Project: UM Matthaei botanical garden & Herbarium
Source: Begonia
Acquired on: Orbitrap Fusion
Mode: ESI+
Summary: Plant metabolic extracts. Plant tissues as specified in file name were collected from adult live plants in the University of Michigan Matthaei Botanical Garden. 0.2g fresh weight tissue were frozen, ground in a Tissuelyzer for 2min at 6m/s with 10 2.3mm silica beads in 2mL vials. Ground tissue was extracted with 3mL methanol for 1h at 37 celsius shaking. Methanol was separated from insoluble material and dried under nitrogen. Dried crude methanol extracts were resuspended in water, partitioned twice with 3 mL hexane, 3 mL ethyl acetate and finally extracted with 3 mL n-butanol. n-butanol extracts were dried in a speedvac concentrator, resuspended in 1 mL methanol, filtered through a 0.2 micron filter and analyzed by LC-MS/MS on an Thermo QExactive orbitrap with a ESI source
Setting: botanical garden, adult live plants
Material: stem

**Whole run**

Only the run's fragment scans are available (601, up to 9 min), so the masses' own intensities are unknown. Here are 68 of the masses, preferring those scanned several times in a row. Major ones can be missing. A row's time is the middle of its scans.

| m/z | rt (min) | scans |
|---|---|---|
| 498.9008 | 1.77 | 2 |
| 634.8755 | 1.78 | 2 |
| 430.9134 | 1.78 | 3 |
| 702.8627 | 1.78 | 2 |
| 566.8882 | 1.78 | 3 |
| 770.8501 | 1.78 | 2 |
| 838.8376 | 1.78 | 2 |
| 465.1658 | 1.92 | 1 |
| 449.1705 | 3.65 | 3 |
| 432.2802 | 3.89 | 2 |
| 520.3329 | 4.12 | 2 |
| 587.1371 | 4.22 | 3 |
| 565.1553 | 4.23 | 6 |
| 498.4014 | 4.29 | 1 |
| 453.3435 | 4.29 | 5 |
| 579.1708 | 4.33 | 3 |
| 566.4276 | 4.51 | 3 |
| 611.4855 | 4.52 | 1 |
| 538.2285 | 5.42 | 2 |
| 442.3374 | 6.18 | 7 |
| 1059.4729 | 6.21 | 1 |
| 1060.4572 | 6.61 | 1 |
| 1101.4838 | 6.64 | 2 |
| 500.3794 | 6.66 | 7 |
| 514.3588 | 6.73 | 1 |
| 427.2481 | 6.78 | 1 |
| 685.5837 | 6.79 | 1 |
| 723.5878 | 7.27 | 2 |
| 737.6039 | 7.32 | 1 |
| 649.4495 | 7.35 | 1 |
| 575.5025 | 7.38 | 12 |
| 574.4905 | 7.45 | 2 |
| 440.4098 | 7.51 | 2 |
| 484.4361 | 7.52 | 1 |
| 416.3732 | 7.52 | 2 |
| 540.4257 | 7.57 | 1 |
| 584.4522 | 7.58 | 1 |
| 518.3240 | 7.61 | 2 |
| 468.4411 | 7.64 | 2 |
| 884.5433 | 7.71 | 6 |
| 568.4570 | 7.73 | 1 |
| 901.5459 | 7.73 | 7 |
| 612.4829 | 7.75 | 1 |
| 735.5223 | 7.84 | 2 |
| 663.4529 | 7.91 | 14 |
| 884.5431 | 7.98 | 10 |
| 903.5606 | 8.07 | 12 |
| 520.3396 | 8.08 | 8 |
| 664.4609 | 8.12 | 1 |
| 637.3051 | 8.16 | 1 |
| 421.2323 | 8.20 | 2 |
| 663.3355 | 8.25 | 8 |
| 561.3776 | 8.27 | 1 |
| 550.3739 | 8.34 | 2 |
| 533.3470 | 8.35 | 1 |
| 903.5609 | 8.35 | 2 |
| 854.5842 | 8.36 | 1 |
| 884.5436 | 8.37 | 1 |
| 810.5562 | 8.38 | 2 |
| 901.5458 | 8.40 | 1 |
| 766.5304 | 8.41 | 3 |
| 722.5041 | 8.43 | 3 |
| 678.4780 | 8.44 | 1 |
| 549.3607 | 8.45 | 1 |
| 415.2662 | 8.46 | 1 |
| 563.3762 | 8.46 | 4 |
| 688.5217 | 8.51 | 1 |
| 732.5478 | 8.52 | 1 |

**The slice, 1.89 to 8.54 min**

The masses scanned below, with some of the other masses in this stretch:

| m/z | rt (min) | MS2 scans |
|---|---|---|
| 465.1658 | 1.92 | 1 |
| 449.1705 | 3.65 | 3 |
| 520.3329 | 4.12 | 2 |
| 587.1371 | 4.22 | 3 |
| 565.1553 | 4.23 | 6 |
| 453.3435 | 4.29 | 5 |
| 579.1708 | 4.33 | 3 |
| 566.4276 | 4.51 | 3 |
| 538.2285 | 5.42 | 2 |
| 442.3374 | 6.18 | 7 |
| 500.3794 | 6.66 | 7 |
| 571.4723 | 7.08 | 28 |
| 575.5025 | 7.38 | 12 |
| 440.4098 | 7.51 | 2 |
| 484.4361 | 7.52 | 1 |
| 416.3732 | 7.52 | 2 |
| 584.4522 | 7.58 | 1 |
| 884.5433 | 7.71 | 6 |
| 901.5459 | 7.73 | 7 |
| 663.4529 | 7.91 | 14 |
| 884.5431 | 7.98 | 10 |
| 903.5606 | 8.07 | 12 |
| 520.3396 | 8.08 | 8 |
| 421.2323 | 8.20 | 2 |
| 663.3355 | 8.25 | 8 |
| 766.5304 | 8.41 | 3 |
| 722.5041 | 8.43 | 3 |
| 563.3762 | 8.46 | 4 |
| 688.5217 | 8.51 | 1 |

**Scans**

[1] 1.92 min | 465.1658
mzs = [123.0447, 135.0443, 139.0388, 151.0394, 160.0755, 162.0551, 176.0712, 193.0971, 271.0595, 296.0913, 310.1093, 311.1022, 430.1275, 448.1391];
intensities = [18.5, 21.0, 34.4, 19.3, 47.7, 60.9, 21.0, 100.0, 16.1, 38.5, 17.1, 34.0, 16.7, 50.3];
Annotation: C25H25N2O7+; most likely C25H24N2O7 as [M+H]+. No structure assigned. Confidence 0.92.
Assigned peaks: 448.1391 C25H22NO7+ (loss of NH3); 430.1275 C25H20NO6+ (loss of H2O + NH3); 311.1022 C17H15N2O4+ (loss of C8H10O3); 310.1093 C18H16NO4+ (loss of C7H9NO3); 296.0913 C17H14NO4+ (loss of C8H11NO3); 271.0595 C15H11O5+ (loss of C10H14N2O2); 193.0971 C10H13N2O2+; 176.0712 C10H10NO2+; 162.0551 C9H8NO2+; 160.0755 C10H10NO+; 151.0394 C8H7O3+; 139.0388 C7H7O3+; 135.0443 C8H7O2+; 123.0447 C7H7O2+

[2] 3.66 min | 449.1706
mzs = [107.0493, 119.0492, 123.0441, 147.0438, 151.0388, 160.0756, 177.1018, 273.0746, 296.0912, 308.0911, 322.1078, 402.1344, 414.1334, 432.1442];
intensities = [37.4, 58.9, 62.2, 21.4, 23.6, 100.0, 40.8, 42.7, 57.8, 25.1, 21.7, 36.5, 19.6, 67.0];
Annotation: C25H25N2O6+; most likely C25H24N2O6 as [M+H]+. No structure assigned. Confidence 0.94.
Assigned peaks: 432.1442 C25H22NO6+ (loss of NH3); 414.1334 C25H20NO5+ (loss of H2O + NH3); 402.1344 C24H20NO5+ (loss of CH5NO); 322.1078 C19H16NO4+ (loss of C6H9NO2); 308.0911 C18H14NO4+ (loss of C7H11NO2); 296.0912 C17H14NO4+ (loss of C8H11NO2); 273.0746 C15H13O5+ (loss of C10H12N2O); 177.1018 C10H13N2O+; 160.0756 C10H10NO+; 151.0388 C8H7O3+; 147.0438 C9H7O2+; 123.0441 C7H7O2+; 119.0492 C8H7O+; 107.0493 C7H7O+

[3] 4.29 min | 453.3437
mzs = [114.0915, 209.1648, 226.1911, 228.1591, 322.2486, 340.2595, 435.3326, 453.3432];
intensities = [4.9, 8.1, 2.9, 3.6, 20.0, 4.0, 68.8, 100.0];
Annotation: The ion is C24H45N4O4+. Confidence 0.98. Likely class: Lactams.
Assigned peaks: 453.3432 C24H45N4O4+ (precursor); 435.3326 C24H43N4O3+ (loss of H2O); 340.2595 C18H34N3O3+ (loss of C6H11NO); 322.2486 C18H32N3O2+ (loss of C6H13NO2); 228.1591 C12H22NO3+; 226.1911 C12H24N3O+; 209.1648 C12H21N2O+; 114.0915 C6H12NO+

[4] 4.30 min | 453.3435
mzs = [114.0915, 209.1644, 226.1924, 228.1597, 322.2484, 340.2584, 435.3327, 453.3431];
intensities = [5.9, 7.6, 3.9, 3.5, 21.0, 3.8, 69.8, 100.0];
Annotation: The ion is C24H45N4O4+. Confidence 0.98. Likely class: Lactams.
Assigned peaks: 453.3431 C24H45N4O4+ (precursor); 435.3327 C24H43N4O3+ (loss of H2O); 340.2584 C18H34N3O3+ (loss of C6H11NO); 322.2484 C18H32N3O2+ (loss of C6H13NO2); 228.1597 C12H22NO3+; 226.1924 C12H24N3O+; 209.1644 C12H21N2O+; 114.0915 C6H12NO+

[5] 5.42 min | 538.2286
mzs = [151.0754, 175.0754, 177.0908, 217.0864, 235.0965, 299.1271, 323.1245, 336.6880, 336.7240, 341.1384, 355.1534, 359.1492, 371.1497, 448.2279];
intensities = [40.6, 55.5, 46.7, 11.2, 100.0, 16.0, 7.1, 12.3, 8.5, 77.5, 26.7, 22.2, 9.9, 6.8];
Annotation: C26H36NO11+; most likely C26H32O11 as [M+NH4]+. No structure assigned. Confidence 0.98.
Assigned peaks: 371.1497 C21H23O6+ (loss of C5H13NO5); 359.1492 C20H23O6+ (loss of C6H13NO5); 355.1534 C21H23O5+ (loss of C5H13NO6); 341.1384 C20H21O5+ (loss of C6H15NO6); 299.1271 C18H19O4+; 235.0965 C13H15O4+; 217.0864 C13H13O3+; 177.0908 C11H13O2+; 175.0754 C11H11O2+; 151.0754 C9H11O2+
Ranked candidates for C26H32O11 [M+NH4]+: 0.11 Symplocosin, COc1cc(C2OCC3C(c4ccc(OC5OC(CO)C(O)C(O)C5O)c(OC)c4)OCC23)ccc1O; 0.89 other

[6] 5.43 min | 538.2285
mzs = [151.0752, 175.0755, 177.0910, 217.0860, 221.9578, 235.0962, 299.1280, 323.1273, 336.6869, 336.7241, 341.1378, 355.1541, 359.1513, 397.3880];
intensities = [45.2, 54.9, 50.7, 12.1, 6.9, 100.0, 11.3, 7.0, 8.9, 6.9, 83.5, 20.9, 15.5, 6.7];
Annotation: C26H36NO11+; most likely C26H32O11 as [M+NH4]+. No structure assigned. Confidence 0.98.
Assigned peaks: 359.1513 C23H21NO3+•; 355.1541 C21H23O5+ (loss of C5H13NO6); 341.1378 C20H21O5+ (loss of C6H15NO6); 299.1280 C18H19O4+; 235.0962 C13H15O4+; 217.0860 C13H13O3+; 177.0910 C11H13O2+; 175.0755 C11H11O2+; 151.0752 C9H11O2+
Ranked candidates for C26H32O11 [M+NH4]+: 0.11 Symplocosin, COc1cc(C2OCC3C(c4ccc(OC5OC(CO)C(O)C(O)C5O)c(OC)c4)OCC23)ccc1O; 0.89 other

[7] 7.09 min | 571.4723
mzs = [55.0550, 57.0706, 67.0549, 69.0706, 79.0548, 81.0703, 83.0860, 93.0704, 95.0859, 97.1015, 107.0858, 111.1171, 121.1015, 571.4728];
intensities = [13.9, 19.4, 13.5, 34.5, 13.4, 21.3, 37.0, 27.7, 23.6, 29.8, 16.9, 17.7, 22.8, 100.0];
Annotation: The ion is C37H63O4+. Confidence 0.99. Likely class: Glycerolipids.
Assigned peaks: 571.4728 C37H63O4+ (precursor); 121.1015 C9H13+; 111.1171 C8H15+; 107.0858 C8H11+; 97.1015 C7H13+; 95.0859 C7H11+; 93.0704 C7H9+; 83.0860 C6H11+; 81.0703 C6H9+; 79.0548 C6H7+; 69.0706 C5H9+; 67.0549 C5H7+; 57.0706 C4H9+; 55.0550 C4H7+

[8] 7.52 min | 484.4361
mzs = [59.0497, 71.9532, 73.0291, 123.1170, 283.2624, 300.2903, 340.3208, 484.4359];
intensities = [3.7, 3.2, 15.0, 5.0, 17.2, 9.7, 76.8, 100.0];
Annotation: The ion is C29H58NO4+. Confidence 0.92. Likely class: Fatty Acyls.
Assigned peaks: 484.4359 C29H58NO4+ (precursor); 340.3208 C21H42NO2+ (loss of C8H16O2); 300.2903 C18H38NO2+ (loss of C11H20O2); 283.2624 C18H35O2+; 123.1170 C9H15+; 73.0291 C3H5O2+; 59.0497 C3H7O+

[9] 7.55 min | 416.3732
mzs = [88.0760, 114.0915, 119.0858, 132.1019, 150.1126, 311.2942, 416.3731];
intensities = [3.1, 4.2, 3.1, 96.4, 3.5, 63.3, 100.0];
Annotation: The ion is C24H50NO4+. Confidence 1.00. Likely class: Fatty Acyls.
Assigned peaks: 416.3731 C24H50NO4+ (precursor); 311.2942 C20H39O2+ (loss of C4H11NO2); 132.1019 C6H14NO2+; 114.0915 C6H12NO+

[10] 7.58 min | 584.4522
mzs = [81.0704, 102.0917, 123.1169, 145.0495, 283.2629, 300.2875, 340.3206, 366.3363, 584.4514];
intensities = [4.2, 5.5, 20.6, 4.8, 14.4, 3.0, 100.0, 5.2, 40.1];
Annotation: C33H62NO7+; most likely C33H61NO7 as [M+H]+. No structure assigned. Confidence 0.92. Likely class: Fatty Acyls.
Assigned peaks: 584.4514 C33H62NO7+ (precursor); 366.3363 C23H44NO2+; 340.3206 C21H42NO2+; 283.2629 C18H35O2+; 145.0495 C6H9O4+; 123.1169 C9H15+; 102.0917 C5H12NO+; 81.0704 C6H9+
Ranked candidates for C33H61NO7 [M+H]+: 0.19 CCCCCCCCCCCCCCCC(=O)OCCN1C(C)(C)CC(OC(=O)CCC(=O)OCCO)CC1(C)C (in silico); 0.81 other

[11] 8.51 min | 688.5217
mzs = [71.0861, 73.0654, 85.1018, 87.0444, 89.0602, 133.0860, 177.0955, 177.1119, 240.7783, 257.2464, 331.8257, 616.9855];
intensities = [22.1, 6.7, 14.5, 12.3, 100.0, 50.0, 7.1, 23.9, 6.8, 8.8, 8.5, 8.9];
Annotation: C34H74NO12+; most likely C34H70O12 as [M+NH4]+. No structure assigned. Confidence 0.92. Likely class: Organooxygen compounds.
Assigned peaks: 257.2464 C16H33O2+; 177.1119 C8H17O4+; 133.0860 C6H13O3+; 89.0602 C4H9O2+; 87.0444 C4H7O2+; 85.1018 C6H13+; 73.0654 C4H9O+; 71.0861 C5H11+

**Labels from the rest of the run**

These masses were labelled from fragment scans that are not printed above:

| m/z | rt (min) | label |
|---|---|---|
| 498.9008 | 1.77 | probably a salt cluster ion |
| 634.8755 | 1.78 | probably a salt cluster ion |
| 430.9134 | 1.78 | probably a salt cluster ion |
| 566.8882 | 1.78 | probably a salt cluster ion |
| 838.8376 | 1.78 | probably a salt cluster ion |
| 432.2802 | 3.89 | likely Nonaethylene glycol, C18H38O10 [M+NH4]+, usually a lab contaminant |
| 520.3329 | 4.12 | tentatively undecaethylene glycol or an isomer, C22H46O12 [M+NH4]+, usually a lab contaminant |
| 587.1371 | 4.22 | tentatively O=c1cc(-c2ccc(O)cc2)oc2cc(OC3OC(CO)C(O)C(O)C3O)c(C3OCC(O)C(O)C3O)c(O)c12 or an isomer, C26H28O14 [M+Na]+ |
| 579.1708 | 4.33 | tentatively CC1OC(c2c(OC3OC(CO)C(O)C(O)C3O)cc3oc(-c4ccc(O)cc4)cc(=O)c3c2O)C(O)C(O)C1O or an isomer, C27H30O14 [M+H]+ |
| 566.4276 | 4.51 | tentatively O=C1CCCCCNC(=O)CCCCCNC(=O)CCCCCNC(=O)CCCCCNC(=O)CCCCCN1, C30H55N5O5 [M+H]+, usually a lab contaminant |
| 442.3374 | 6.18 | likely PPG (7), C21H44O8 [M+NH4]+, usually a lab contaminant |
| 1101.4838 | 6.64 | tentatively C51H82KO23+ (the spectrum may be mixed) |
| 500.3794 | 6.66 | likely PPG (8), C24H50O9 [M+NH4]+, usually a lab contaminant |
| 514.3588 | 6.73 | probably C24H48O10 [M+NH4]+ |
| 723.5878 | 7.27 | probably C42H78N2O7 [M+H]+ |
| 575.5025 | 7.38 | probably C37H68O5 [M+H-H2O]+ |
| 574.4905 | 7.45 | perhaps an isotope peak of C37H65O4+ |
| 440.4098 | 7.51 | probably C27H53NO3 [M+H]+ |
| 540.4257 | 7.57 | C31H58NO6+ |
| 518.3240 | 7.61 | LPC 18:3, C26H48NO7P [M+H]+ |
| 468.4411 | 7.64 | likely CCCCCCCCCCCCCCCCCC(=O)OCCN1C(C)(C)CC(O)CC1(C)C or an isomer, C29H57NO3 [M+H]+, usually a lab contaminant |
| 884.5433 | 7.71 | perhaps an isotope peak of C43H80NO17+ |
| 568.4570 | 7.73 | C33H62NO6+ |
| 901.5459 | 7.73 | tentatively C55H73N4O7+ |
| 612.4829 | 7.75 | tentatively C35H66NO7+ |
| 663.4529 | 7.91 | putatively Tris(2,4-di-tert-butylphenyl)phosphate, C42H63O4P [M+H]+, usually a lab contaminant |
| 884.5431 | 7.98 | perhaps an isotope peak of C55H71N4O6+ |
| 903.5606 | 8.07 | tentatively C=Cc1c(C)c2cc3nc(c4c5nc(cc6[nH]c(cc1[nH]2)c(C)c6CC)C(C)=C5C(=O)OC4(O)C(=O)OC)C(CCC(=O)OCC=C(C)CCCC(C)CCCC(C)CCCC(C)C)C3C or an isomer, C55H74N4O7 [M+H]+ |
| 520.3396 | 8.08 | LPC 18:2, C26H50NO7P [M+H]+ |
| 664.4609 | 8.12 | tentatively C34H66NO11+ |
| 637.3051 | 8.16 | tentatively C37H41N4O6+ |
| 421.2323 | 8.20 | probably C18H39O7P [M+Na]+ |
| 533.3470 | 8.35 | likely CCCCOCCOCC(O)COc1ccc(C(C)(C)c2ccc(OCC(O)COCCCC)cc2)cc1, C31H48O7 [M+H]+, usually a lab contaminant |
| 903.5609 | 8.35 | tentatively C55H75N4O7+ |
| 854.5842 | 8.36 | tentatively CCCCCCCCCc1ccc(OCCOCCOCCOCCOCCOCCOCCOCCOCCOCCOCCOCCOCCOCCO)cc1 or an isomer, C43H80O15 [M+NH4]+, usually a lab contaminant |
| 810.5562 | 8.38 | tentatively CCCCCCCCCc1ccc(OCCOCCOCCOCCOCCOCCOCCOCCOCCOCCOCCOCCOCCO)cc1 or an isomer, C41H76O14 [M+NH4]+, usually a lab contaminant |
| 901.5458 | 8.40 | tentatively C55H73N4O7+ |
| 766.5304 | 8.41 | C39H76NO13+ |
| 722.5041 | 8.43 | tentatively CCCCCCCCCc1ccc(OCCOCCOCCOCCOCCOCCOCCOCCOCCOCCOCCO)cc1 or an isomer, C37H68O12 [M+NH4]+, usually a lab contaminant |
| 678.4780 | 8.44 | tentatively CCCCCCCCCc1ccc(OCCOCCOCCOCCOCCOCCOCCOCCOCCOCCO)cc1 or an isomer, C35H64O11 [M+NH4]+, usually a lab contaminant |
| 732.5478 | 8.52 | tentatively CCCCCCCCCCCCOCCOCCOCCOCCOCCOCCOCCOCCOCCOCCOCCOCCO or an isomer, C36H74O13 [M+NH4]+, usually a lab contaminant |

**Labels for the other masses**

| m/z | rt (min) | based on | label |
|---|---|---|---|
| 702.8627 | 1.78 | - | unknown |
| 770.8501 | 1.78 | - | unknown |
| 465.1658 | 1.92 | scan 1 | probably C25H24N2O7 [M+H]+ |
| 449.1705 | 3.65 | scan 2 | probably C25H24N2O6 [M+H]+ |
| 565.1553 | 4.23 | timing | probably [M+H]+ of the molecule that gives 587.1371 (C26H28O14) |
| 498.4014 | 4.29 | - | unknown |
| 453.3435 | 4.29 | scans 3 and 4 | C24H45N4O4+ |
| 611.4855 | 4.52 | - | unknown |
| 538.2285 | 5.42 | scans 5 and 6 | probably C26H32O11 [M+NH4]+ |
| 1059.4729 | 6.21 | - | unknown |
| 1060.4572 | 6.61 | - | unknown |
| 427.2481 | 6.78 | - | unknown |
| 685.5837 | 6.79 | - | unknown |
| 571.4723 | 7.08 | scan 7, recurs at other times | C37H63O4+ (perhaps background, or a peak's tail) |
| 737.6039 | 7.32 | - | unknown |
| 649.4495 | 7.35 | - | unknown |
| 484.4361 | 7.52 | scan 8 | C29H58NO4+ |
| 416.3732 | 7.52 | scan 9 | C24H50NO4+ |
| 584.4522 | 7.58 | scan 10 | probably C33H61NO7 [M+H]+ |
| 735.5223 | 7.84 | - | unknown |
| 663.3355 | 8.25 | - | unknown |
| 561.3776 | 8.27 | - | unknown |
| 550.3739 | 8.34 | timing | probably [M+NH4]+ of the molecule that gives 533.3470 (C31H48O7), usually a lab contaminant |
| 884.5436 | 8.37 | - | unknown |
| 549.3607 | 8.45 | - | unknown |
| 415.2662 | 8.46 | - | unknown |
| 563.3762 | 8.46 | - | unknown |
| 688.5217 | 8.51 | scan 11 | probably C34H70O12 [M+NH4]+ |

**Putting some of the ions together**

- At 4.22 min, 2 masses probably come from one molecule, tentatively O=c1cc(-c2ccc(O)cc2)oc2cc(OC3OC(CO)C(O)C(O)C3O)c(C3OCC(O)C(O)C3O)c(O)c12 or an isomer (C26H28O14): 587.1371 [M+Na]+ and 565.1553 [M+H]+.
- At 8.35 min, 2 masses probably come from one molecule, likely CCCCOCCOCC(O)COc1ccc(C(C)(C)c2ccc(OCC(O)COCCCC)cc2)cc1 (C31H48O7), usually a lab contaminant: 533.3470 [M+H]+ and 550.3739 [M+NH4]+.